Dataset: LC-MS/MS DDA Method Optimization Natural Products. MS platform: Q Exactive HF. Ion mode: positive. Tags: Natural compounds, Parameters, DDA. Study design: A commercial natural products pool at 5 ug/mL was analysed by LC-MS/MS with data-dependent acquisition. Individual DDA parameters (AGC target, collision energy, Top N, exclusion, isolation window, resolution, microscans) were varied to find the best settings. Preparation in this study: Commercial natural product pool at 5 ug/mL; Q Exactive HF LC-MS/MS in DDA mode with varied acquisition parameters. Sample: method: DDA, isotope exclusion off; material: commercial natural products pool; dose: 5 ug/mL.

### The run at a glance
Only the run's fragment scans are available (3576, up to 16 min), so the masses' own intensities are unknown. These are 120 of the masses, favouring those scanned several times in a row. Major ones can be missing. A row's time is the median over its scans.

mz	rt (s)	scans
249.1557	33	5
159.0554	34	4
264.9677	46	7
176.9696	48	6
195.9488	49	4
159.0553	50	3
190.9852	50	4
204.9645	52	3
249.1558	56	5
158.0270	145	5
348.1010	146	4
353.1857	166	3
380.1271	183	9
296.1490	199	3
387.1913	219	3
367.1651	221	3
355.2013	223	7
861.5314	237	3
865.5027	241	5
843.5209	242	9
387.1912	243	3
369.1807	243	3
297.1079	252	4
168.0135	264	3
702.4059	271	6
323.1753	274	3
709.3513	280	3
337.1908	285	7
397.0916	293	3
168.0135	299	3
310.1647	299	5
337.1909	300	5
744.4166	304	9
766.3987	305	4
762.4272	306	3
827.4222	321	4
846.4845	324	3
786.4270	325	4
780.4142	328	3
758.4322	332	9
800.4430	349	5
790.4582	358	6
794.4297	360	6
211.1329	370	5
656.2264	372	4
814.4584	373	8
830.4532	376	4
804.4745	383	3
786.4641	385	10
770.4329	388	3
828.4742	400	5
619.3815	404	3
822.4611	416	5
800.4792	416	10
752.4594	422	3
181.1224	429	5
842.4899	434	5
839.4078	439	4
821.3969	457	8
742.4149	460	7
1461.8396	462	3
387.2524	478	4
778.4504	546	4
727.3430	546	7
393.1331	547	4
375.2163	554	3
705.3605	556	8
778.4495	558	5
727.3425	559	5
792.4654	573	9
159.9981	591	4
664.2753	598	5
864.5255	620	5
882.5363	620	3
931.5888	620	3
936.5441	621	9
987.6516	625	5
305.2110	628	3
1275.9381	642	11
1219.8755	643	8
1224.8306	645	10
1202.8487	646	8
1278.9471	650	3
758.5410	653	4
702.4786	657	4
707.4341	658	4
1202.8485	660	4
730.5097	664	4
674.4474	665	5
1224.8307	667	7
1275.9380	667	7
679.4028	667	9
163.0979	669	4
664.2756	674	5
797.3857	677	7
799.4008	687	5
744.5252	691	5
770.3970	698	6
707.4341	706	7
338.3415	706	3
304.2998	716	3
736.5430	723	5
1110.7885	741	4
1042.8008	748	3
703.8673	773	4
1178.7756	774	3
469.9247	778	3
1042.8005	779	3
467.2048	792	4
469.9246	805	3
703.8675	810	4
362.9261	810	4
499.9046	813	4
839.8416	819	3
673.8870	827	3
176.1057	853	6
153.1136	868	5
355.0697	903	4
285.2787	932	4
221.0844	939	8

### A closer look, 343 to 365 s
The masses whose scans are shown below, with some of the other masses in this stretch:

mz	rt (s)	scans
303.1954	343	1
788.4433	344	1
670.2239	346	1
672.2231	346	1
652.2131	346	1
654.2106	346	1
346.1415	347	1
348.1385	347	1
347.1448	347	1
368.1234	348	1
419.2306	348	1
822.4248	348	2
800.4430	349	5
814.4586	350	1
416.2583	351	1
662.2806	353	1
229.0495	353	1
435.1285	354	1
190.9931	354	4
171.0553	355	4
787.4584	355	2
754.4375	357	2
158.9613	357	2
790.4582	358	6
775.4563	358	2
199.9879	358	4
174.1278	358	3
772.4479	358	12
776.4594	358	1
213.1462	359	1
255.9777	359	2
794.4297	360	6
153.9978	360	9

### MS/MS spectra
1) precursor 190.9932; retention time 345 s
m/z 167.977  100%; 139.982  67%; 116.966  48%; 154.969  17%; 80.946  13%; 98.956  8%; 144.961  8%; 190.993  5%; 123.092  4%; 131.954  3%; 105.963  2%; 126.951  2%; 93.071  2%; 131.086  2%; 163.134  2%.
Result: Reads as inorganic or metal-containing ion.

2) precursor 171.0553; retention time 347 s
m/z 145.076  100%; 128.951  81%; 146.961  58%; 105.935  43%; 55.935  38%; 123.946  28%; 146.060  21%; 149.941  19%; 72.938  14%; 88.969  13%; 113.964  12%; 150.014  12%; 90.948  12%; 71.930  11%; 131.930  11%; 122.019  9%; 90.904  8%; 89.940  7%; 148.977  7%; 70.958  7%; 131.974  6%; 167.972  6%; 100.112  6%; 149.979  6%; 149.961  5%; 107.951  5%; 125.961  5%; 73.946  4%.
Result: No confident match or formula.

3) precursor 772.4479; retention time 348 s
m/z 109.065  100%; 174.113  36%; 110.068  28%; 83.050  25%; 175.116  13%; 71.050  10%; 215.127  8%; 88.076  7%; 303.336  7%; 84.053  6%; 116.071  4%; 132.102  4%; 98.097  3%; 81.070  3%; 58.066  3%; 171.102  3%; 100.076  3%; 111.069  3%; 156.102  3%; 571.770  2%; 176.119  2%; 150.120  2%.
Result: [M+H]+ of C39H65NO14; a weak lead is Leucomycin A5, CCCC(=O)OC1C(C)OC(OC2C(C)OC(OC3C(CC=O)CC(C)C(O)C=CC=CCC(C)OC(=O)CC(O)C3OC)C(O)C2N(C)C)CC1(C)O or something close to it.
Annotated peaks: 71.050: C4H7O+; 83.050: C5H7O+; 88.076: C4H10NO+; 109.065: C7H9O+; 116.071: C5H10NO2+; 174.113: C8H16NO3+; 215.127: C11H19O4+
Possible structures for C39H65NO14 [M+H]+ (probability): Leucomycin A5, CCCC(=O)OC1C(C)OC(OC2C(C)OC(OC3C(CC=O)CC(C)C(O)C=CC=CCC(C)OC(=O)CC(O)C3OC)C(O)C2N(C)C)CC1(C)O: 38%; COC1C(O)CC(=O)OC(C)CC=CC=CC(O)C(C)CC(CC=O)C1OC1OC(C)C(OC2CC(C)(O)C(OC(=O)C(C)C)C(C)O2)C(N(C)C)C1O (in silico): 6%; other: 56%

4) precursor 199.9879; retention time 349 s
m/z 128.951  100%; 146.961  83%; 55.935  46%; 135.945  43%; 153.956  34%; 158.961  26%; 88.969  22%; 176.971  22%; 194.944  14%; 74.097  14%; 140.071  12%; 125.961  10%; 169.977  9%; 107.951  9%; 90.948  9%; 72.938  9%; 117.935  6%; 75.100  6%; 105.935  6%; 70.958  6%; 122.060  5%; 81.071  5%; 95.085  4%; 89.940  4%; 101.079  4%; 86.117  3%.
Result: Reads as inorganic or metal-containing ion.

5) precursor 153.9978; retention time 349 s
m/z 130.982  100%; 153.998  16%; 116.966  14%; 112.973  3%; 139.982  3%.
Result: Reads as inorganic or metal-containing ion.

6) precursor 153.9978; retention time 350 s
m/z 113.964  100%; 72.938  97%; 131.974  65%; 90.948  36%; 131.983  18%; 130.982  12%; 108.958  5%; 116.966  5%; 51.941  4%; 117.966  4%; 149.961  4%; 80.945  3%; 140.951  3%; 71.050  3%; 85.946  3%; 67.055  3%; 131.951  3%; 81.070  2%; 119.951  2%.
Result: Reads as inorganic or metal-containing ion.

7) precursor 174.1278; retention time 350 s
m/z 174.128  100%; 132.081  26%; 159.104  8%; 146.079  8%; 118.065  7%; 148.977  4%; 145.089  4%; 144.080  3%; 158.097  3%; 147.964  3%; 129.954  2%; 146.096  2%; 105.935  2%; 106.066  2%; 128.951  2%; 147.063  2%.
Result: [M+H]+ of C12H15N, probably 2,2,4-Trimethyl-1,2-dihydroquinoline, CC1=CC(C)(C)Nc2ccccc21.
Annotated peaks: 106.066: C7H8N+; 118.065: C8H8N+; 132.081: C9H10N+; 144.080: C10H10N+; 145.089: C10H11N+•; 146.096: C10H12N+; 158.097: C11H12N+; 159.104: C11H13N+•; 174.128: C12H16N+ precursor
Possible structures for C12H15N [M+H]+ (probability): 2,2,4-Trimethyl-1,2-dihydroquinoline, CC1=CC(C)(C)Nc2ccccc21: 90%; other: 10%

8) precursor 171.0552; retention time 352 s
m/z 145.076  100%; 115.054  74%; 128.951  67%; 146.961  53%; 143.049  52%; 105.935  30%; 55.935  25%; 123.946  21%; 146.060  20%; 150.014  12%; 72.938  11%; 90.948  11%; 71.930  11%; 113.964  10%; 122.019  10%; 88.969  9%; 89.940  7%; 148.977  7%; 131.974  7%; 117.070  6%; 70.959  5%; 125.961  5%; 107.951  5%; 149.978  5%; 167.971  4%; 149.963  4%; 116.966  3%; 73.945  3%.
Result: Best ion formula, uncertain: C10H7N2O+. Possibly formed in the source. Some main peaks are unassigned, so the spectrum may be mixed.

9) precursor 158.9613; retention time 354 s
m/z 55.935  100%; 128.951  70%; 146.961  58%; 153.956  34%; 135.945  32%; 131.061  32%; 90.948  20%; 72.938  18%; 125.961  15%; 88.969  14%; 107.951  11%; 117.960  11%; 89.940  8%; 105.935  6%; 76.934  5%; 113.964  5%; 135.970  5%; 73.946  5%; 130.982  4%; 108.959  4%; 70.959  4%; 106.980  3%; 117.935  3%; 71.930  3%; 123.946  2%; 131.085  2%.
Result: Reads as salt cluster ion.

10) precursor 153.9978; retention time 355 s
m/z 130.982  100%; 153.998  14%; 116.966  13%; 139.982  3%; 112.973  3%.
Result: Reads as inorganic or metal-containing ion.

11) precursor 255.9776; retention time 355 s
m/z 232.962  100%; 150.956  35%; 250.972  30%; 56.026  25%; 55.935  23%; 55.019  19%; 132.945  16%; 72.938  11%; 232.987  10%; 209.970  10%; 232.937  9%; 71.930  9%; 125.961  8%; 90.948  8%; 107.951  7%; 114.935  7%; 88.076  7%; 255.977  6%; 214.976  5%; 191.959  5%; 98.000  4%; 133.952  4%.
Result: Reads as inorganic or metal-containing ion.

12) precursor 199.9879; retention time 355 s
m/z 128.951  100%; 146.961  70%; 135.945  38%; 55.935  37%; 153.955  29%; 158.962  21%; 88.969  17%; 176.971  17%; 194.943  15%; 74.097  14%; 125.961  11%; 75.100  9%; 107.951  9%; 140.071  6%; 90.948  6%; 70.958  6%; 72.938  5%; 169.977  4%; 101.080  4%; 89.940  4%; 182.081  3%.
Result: Reads as inorganic or metal-containing ion.

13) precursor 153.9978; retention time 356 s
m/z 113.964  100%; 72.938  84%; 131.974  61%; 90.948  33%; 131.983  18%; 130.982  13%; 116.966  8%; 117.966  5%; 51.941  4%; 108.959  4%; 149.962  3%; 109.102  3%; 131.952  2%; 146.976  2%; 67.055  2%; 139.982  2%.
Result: Reads as inorganic or metal-containing ion.

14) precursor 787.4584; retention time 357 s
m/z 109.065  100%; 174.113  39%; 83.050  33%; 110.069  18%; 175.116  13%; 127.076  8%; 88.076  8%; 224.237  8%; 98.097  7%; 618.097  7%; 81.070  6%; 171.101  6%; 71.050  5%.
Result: Likely formula C39H66N2O14 ([M+H]+, ion C39H67N2O14+).
Annotated peaks: 71.050: C4H7O+; 81.070: C6H9+; 83.050: C5H7O+; 88.076: C4H10NO+; 98.097: C6H12N+; 109.065: C7H9O+; 127.076: C7H11O2+; 171.101: C9H15O3+; 174.113: C8H16NO3+; 224.237: C15H30N+

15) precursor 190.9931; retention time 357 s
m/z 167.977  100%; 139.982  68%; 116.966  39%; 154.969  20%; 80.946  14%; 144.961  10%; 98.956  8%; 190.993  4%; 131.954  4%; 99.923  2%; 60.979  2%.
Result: Reads as inorganic or metal-containing ion.

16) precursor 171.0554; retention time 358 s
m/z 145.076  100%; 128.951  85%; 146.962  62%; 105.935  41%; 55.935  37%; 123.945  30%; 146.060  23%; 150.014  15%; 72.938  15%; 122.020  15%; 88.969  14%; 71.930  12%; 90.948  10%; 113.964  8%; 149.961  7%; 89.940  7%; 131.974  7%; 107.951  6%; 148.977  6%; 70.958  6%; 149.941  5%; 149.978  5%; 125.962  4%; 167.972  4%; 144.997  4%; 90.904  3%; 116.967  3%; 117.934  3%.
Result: Best ion formula, uncertain: C10H7N2O+. Possibly formed in the source. Some main peaks are unassigned, so the spectrum may be mixed.

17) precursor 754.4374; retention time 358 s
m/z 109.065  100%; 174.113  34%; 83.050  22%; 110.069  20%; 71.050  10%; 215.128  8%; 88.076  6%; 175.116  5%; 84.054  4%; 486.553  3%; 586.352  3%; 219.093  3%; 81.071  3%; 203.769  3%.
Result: Likely formula C39H63NO13 ([M+H]+, ion C39H64NO13+).
Annotated peaks: 71.050: C4H7O+; 83.050: C5H7O+; 88.076: C4H10NO+; 109.065: C7H9O+; 174.113: C8H16NO3+; 215.128: C11H19O4+
Possible structures (probability): Leucomycin A5, CCCC(=O)OC1C(C)OC(OC2C(C)OC(OC3C(CC=O)CC(C)C(O)C=CC=CCC(C)OC(=O)CC(O)C3OC)C(O)C2N(C)C)CC1(C)O as [M+H-H2O]+: 7%; CCCC(=O)OC1C(C)OC(OC2C(C)OC(OC3C(CC=O)CC(C)=CC=CC=CCC(C)OC(=O)CC(O)C3OC)C(O)C2N(C)C)CC1(C)O as [M+H]+ (in silico): 5%; other: 88%

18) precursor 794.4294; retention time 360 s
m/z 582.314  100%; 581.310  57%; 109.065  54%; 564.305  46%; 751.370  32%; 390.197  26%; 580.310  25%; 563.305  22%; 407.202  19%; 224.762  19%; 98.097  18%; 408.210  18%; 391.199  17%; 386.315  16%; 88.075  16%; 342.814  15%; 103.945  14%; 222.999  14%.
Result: [M+Na]+ of C39H65NO14; a weak lead is Leucomycin A5, CCCC(=O)OC1C(C)OC(OC2C(C)OC(OC3C(CC=O)CC(C)C(O)C=CC=CCC(C)OC(=O)CC(O)C3OC)C(O)C2N(C)C)CC1(C)O or something close to it. A better scan would help confirm this.
Annotated peaks: 88.075: C4H10NO+; 98.097: C6H12N+; 109.065: C7H9O+; 390.197: C14H32NO11+; 391.199: C21H29NO6+•; 408.210: C29H28O2+•; 580.310: C28H47NNaO10+; 582.314: C26H48NO13+
Possible structures for C39H65NO14 [M+Na]+ (probability): Leucomycin A5, CCCC(=O)OC1C(C)OC(OC2C(C)OC(OC3C(CC=O)CC(C)C(O)C=CC=CCC(C)OC(=O)CC(O)C3OC)C(O)C2N(C)C)CC1(C)O: 31%; CCC(=O)OC1C(C)OC(OC2C(C)OC(OC3C(CC=O)CC(C)C(O)C=CC=CCC(C)OC(=O)CC(O)C3OC)C(O)C2N(C)C)CC1(C)OC: 6%; CCCC(=O)OC1(C)CC(OC2C(C)OC(OC3C(CC=O)CC(C)C(O)C=CC=CCC(C)OC(=O)CC(O)C3OC)C(O)C2N(C)C)OC(C)C1O: 5%; CCCC(=O)OC1C(C)OC(OC2C(C)OC(OC3C(CC=O)CC(C)C=CC=CC(O)CC(C)OC(=O)CC(O)C3OC)C(O)C2N(C)C)CC1(C)O: 4%; COC1C(O)CC(=O)OC(C)CC=CC=CC(O)C(C)CC(CC=O)C1OC1OC(C)C(OC2CC(C)(O)C(OC(=O)C(C)C)C(C)O2)C(N(C)C)C1O (in silico): 3%; other: 51%

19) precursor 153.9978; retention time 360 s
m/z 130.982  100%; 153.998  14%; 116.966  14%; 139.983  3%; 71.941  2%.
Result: Reads as inorganic or metal-containing ion.

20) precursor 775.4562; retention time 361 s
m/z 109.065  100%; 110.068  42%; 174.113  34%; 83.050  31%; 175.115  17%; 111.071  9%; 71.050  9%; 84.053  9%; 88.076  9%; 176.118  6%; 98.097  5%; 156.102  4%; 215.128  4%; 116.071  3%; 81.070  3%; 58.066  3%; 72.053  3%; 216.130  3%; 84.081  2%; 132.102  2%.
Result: Best ion formula, uncertain: C38H67N2O14+.
Annotated peaks: 71.050: C4H7O+; 83.050: C5H7O+; 88.076: C4H10NO+; 98.097: C6H12N+; 109.065: C7H9O+; 156.102: C8H14NO2+; 174.113: C8H16NO3+; 215.128: C11H19O4+
Possible structures for C38H63NO14 [M+NH4]+ (probability): Leucomycin A7, CCC(=O)OC1C(C)OC(OC2C(C)OC(OC3C(CC=O)CC(C)C(O)C=CC=CCC(C)OC(=O)CC(O)C3OC)C(O)C2N(C)C)CC1(C)O: 9%; CCCC(=O)OC1C(C)OC(OC2C(C)OC(OC3C(CC=O)CC(C)C(O)C=CC=CCC(C)OC(=O)CC(O)C3O)C(O)C2N(C)C)CC1(C)O (in silico): 4%; other: 87%

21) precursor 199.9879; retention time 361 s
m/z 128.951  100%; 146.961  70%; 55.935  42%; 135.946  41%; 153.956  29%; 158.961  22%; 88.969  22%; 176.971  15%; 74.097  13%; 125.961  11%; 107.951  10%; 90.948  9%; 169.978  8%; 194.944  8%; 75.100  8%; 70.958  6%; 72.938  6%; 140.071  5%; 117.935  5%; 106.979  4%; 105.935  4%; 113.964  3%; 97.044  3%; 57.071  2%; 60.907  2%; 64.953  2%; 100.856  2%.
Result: Reads as inorganic or metal-containing ion.

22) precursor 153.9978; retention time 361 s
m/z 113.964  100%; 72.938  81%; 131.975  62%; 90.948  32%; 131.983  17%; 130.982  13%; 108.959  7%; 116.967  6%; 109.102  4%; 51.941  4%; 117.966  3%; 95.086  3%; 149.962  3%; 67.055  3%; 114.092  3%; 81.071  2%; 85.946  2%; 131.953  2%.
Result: Reads as inorganic or metal-containing ion.

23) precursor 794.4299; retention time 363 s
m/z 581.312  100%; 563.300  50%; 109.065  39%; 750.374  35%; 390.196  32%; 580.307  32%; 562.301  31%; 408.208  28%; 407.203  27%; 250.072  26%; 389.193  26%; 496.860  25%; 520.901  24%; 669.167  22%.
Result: Best ion formula, uncertain: C39H65NNaO14+.

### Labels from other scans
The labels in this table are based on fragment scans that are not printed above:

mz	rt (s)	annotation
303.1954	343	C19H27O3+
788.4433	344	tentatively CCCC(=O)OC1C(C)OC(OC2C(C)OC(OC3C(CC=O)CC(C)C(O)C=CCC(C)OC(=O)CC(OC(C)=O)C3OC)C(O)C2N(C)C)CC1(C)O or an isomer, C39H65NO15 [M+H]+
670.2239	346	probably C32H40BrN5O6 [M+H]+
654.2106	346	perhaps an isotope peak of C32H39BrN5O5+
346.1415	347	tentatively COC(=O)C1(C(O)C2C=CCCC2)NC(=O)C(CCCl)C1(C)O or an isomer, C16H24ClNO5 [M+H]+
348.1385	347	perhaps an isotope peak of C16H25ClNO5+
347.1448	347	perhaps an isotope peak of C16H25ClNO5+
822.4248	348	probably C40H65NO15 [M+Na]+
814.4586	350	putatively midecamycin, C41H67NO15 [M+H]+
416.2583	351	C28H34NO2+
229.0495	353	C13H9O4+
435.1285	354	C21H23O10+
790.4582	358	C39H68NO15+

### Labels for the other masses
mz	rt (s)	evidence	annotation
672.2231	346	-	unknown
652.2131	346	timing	probably [M+H-H2O]+ of the molecule that gives 670.2239 (C32H40BrN5O6)
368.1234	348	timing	probably [M+Na]+ of the molecule that gives 346.1415 (tentatively COC(=O)C1(C(O)C2C=CCCC2)NC(=O)C(CCCl)C1(C)O or an isomer)
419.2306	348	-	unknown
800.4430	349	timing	probably [M+H]+ of the molecule that gives 822.4248 (C40H65NO15)
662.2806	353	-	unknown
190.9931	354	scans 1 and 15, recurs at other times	probably an inorganic or metal-containing ion (perhaps background, or a peak's tail)
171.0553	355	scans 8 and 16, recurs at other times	tentatively C10H7N2O+ (the spectrum may be mixed) (perhaps background, or a peak's tail)
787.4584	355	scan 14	probably C39H66N2O14 [M+H]+
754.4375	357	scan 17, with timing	probably [M+H-H2O]+ of the molecule that gives 794.4297 (tentatively Leucomycin A5 or an isomer)
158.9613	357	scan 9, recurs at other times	probably a salt cluster ion (perhaps background, or a peak's tail)
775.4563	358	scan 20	tentatively C38H67N2O14+
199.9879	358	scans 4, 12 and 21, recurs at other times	probably an inorganic or metal-containing ion (perhaps background, or a peak's tail)
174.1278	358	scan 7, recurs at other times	likely 2,2,4-Trimethyl-1,2-dihydroquinoline, C12H15N [M+H]+, usually a lab contaminant (perhaps background, or a peak's tail)
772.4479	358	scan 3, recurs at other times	tentatively Leucomycin A5 or an isomer, C39H65NO14 [M+H]+ (perhaps background, or a peak's tail)
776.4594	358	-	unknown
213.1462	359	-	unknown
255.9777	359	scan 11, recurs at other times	probably an inorganic or metal-containing ion (perhaps background, or a peak's tail)
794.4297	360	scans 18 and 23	tentatively Leucomycin A5 or an isomer, C39H65NO14 [M+Na]+
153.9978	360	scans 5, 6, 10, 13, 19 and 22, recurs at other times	probably an inorganic or metal-containing ion (perhaps background, or a peak's tail)

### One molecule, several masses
- At 346 s, 2 masses probably come from one molecule, C32H40BrN5O6: 670.2239 [M+H]+ and 652.2131 [M+H-H2O]+.
- At 347 s, 2 masses probably come from one molecule, tentatively COC(=O)C1(C(O)C2C=CCCC2)NC(=O)C(CCCl)C1(C)O or an isomer (C16H24ClNO5): 346.1415 [M+H]+ and 368.1234 [M+Na]+.
- At 348 s, 2 masses probably come from one molecule, C40H65NO15: 822.4248 [M+Na]+ and 800.4430 [M+H]+.
- At 360 s, 2 masses probably come from one molecule, tentatively Leucomycin A5 or an isomer (C39H65NO14): 794.4297 [M+Na]+ and 754.4375 [M+H-H2O]+.